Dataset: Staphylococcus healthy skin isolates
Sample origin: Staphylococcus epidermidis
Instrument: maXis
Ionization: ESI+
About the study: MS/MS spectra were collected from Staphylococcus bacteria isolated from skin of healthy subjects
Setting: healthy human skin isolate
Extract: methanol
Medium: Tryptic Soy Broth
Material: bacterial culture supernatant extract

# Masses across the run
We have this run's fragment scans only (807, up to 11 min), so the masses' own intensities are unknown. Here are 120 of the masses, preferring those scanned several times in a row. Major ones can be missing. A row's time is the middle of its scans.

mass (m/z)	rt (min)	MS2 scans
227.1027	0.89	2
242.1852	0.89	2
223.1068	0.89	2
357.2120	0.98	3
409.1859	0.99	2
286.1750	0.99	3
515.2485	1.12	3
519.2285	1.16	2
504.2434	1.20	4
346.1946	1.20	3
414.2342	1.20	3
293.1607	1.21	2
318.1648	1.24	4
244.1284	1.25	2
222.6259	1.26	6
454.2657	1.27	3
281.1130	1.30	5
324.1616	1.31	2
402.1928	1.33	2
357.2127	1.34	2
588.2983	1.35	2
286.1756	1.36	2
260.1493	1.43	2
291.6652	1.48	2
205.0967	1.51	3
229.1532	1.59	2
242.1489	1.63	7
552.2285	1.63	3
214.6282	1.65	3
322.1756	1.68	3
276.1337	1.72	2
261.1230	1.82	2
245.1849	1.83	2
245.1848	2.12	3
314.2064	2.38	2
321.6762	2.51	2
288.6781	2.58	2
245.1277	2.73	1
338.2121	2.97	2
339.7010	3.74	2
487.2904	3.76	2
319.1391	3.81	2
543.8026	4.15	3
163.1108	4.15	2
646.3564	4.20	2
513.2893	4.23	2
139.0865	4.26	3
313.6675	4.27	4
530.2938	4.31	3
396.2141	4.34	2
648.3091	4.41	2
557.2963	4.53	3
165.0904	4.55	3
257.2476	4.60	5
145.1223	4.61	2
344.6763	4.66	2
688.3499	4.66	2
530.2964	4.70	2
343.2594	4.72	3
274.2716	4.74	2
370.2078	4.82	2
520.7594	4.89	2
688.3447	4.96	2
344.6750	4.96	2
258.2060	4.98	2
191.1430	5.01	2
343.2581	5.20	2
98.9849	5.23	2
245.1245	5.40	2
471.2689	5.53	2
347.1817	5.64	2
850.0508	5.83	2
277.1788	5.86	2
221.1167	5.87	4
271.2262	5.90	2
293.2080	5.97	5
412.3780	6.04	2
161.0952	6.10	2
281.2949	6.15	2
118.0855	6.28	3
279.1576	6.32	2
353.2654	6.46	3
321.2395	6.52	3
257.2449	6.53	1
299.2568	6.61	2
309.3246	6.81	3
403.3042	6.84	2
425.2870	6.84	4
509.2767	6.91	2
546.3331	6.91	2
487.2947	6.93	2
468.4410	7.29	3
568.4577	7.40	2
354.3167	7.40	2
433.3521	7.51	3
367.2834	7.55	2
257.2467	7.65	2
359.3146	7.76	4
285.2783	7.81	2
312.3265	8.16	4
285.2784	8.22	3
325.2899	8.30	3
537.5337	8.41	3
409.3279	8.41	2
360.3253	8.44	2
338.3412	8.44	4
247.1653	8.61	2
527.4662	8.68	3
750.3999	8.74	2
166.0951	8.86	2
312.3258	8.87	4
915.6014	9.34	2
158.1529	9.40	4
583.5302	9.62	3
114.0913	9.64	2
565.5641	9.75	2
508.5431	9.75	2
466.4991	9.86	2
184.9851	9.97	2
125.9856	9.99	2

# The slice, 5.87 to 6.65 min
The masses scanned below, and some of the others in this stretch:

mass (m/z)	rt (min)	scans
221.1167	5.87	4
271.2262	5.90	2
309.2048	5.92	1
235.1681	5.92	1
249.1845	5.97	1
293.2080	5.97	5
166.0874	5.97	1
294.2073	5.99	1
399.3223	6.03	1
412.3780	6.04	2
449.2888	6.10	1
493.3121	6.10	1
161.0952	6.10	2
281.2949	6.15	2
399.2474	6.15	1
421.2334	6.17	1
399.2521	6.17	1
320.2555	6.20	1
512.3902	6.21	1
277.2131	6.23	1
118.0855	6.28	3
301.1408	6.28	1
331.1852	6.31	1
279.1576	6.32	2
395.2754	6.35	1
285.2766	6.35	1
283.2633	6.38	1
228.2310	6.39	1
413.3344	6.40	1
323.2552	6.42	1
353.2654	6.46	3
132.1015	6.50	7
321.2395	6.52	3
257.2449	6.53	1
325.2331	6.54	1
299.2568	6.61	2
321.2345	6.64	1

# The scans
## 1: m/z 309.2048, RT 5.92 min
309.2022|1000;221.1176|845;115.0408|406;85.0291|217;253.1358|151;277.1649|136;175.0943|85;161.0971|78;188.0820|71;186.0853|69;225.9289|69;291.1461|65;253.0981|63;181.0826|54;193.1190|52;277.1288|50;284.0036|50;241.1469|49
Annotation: Tentative composition C18H29O4+. A better scan would help confirm this. Confidence 0.77.
Peak assignments:
- 85.0291: C4H5O2+
- 161.0971: C11H13O+
- 175.0943: C8H15O4+
- 221.1176: C13H17O3+ (loss of C5H12O)
- 309.2022: precursor

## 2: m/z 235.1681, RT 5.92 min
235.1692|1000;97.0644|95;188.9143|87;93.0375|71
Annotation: Tentative composition C15H23O2+.

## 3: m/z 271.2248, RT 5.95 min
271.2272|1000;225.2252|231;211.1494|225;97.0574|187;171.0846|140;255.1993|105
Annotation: Tentative composition C16H31O3+. A better scan would help confirm this.

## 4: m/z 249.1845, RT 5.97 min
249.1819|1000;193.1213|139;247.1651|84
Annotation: Tentative composition C16H25O2+. Confidence 0.83.
Peak assignments:
- 193.1213: C12H17O2+ (loss of C4H8)
- 249.1819: precursor

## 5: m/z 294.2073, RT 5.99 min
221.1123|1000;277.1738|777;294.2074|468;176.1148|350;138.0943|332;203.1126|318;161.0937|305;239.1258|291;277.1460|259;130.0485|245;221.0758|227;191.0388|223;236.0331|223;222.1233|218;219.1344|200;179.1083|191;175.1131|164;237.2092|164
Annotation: Tentative composition C17H28NO3+. A better scan would help confirm this. Some main peaks are unassigned, so the spectrum may be mixed.

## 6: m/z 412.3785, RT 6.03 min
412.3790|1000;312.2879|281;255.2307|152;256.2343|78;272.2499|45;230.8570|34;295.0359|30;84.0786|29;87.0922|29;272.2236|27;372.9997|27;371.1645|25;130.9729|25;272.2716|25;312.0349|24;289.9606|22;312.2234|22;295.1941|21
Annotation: Tentative composition C25H50NO3+. Confidence 0.59.
Peak assignments:
- 255.2307: C16H31O2+
- 272.2236: C15H30NO3+
- 312.2879: C19H38NO2+
- 412.3790: precursor

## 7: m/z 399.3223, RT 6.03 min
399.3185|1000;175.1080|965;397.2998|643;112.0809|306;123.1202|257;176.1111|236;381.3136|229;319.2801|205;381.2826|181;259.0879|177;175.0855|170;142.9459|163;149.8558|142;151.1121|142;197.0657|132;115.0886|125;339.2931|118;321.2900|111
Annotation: Tentative composition C22H43N2O4+. A better scan would help confirm this.

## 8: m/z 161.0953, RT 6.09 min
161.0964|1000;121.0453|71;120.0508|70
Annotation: Tentative composition C11H13O+. A better scan would help confirm this.

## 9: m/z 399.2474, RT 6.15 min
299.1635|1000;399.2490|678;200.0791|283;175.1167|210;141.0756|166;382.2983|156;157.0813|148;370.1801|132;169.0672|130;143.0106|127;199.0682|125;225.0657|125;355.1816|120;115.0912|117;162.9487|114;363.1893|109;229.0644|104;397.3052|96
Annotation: Tentative composition C18H40O7P+.

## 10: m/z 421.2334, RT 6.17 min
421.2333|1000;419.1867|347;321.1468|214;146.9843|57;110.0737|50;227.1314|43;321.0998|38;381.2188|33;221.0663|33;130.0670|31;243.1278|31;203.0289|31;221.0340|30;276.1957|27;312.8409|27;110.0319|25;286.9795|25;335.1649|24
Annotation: Tentative composition C18H39NaO7P+.

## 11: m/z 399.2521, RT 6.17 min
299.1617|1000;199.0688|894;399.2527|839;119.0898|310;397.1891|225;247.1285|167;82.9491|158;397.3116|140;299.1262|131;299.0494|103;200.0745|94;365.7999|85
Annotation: Tentatively Tri(butoxyethyl)phosphate, CCCCOCCOP(=O)(OCCOCCCC)OCCOCCCC (C18H39O7P, [M+H]+).

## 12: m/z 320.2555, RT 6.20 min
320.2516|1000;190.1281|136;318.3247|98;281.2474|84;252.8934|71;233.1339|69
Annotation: The ion is C18H35NNaO2+. Another ion of the same compound would help confirm this.

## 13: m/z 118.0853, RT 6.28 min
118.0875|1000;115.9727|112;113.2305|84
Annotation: Tentative composition C5H12NO2+. A better scan would help confirm this.

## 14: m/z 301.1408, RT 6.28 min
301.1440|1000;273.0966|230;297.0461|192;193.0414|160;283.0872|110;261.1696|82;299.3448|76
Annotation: Tentative composition C16H22NaO4+. A better scan would help confirm this.

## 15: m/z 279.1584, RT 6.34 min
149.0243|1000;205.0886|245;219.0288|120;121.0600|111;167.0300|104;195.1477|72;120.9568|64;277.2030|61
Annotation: Tentatively Dibutyl phthalate, CCCCOC(=O)c1ccccc1C(=O)OCCCC or a related isomer (C16H22O4, [M+H]+). Confidence 0.52. Class: Benzene and substituted derivatives.
Peak assignments:
- 149.0243: C8H5O3+

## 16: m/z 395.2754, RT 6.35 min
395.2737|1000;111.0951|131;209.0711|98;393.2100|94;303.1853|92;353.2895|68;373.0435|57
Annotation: Tentative composition C21H40NaO5+. Another ion of the same compound would help confirm this.

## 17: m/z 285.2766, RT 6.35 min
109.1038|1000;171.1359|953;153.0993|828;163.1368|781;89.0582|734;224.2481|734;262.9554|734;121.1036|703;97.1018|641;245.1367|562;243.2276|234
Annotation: Tentative composition C18H37O2+. A better scan would help confirm this.

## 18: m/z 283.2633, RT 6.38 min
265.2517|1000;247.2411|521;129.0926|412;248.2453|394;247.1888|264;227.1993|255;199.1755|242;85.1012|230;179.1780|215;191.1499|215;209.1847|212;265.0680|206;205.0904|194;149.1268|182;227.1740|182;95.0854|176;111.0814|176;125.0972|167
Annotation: Losses from the precursor: H2O to 265.2517, 2 H2O to 247.2411, C4H8 to 227.1993. Candidate ion formulas, none certain: C18H35O2+, score 0.79. If right, neutral C18H34O2, [M+H]+. Assuming C18H35O2+: assigned product ions: 265.2517 C18H33O+, 247.2411 C18H31+, 227.1993 C14H27O2+, 179.1780 C13H23+, 129.0926 C7H13O2+, 125.0972 C8H13O+, 111.0814 C7H11O+, 95.0854 C7H11+, 85.1012 C6H13+.

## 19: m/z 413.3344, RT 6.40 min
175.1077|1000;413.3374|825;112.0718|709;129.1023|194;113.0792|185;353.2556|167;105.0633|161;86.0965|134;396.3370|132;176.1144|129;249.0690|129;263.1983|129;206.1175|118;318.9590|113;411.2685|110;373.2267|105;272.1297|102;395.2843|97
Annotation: Tentatively CCCCCCCCCCCCCCCC(=O)NCCCC(NC(C)=O)C(=O)O or a related isomer (C23H44N2O4, [M+H]+). Confidence 0.51.
Ranked candidates for C23H44N2O4 [M+H]+:
- 0.25 CCCCCCCCCCCCCCCC(=O)NCCCC(NC(C)=O)C(=O)O
- 0.75 not listed
Peak assignments:
- 86.0965: C5H12N+
- 129.1023: C6H13N2O+
- 175.1077: C7H15N2O3+
- 206.1175: C12H16NO2+
- 263.1983: C12H27N2O4+
- 413.3374: precursor

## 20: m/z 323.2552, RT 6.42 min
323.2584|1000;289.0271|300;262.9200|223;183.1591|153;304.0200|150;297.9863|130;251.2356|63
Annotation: Tentative composition C20H35O3+. A better scan would help confirm this.

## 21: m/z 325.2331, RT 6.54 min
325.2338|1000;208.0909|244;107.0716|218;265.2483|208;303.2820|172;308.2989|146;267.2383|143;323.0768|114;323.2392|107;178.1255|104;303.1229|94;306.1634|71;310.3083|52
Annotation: Tentative composition C17H34NaO4+. Another ion of the same compound would help confirm this.

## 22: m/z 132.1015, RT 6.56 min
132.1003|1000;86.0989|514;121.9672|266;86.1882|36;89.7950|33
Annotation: Tentative composition C6H14NO2+. A better scan would help confirm this.

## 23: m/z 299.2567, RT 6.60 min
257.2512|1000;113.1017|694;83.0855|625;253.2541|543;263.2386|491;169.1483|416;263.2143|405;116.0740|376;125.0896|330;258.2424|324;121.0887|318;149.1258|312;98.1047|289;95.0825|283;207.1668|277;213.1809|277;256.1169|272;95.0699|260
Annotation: Losses from the precursor: CH2O2 to 253.2541. Fragments with one fitting formula: 83.0855 C6H11+.

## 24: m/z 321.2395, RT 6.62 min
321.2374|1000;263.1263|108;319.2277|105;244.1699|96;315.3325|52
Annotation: Tentative composition C18H34NaO3+. Another ion of the same compound would help confirm this.

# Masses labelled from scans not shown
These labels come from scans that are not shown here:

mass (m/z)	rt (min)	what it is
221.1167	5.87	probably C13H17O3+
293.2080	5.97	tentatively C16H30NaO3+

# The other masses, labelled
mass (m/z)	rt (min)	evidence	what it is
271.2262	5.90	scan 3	tentatively C16H31O3+
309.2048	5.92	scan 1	tentatively C18H29O4+
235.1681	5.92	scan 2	tentatively C15H23O2+
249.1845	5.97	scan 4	tentatively C16H25O2+
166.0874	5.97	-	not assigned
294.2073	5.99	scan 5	tentatively C17H28NO3+ (the spectrum may be mixed)
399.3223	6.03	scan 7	tentatively C22H43N2O4+
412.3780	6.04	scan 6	tentatively C25H50NO3+
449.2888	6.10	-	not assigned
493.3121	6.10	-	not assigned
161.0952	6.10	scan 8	tentatively C11H13O+
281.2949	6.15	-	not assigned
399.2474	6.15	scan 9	tentatively C18H40O7P+
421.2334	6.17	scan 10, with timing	probably [M+Na]+ of the molecule that gives 399.2521 (tentatively Tri(butoxyethyl)phosphate), usually a lab contaminant
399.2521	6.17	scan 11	tentatively Tri(butoxyethyl)phosphate, C18H39O7P [M+H]+, usually a lab contaminant
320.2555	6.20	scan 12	probably C18H35NNaO2+
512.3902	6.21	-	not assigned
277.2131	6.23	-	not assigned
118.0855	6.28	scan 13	tentatively C5H12NO2+
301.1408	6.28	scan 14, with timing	probably [M+Na]+ of the molecule that gives 279.1576 (tentatively Dibutyl phthalate or an isomer), usually a lab contaminant
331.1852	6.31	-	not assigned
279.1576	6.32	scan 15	tentatively Dibutyl phthalate or an isomer, C16H22O4 [M+H]+, usually a lab contaminant
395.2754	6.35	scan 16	tentatively C21H40NaO5+
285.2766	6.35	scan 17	tentatively C18H37O2+
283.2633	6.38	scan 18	not assigned
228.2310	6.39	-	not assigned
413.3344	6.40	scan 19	tentatively CCCCCCCCCCCCCCCC(=O)NCCCC(NC(C)=O)C(=O)O or an isomer, C23H44N2O4 [M+H]+
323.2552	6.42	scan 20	tentatively C20H35O3+
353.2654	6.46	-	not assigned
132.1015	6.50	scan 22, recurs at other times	tentatively C6H14NO2+ (perhaps background, or a peak's tail)
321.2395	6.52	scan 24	tentatively C18H34NaO3+
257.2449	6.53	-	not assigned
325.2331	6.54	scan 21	tentatively C17H34NaO4+
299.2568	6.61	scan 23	not assigned
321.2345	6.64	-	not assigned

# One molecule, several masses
- At 6.17 min, 2 masses probably come from one molecule, tentatively Tri(butoxyethyl)phosphate (C18H39O7P), usually a lab contaminant: 399.2521 [M+H]+ and 421.2334 [M+Na]+.
- At 6.32 min, 2 masses probably come from one molecule, tentatively Dibutyl phthalate or an isomer (C16H22O4), usually a lab contaminant: 279.1576 [M+H]+ and 301.1408 [M+Na]+.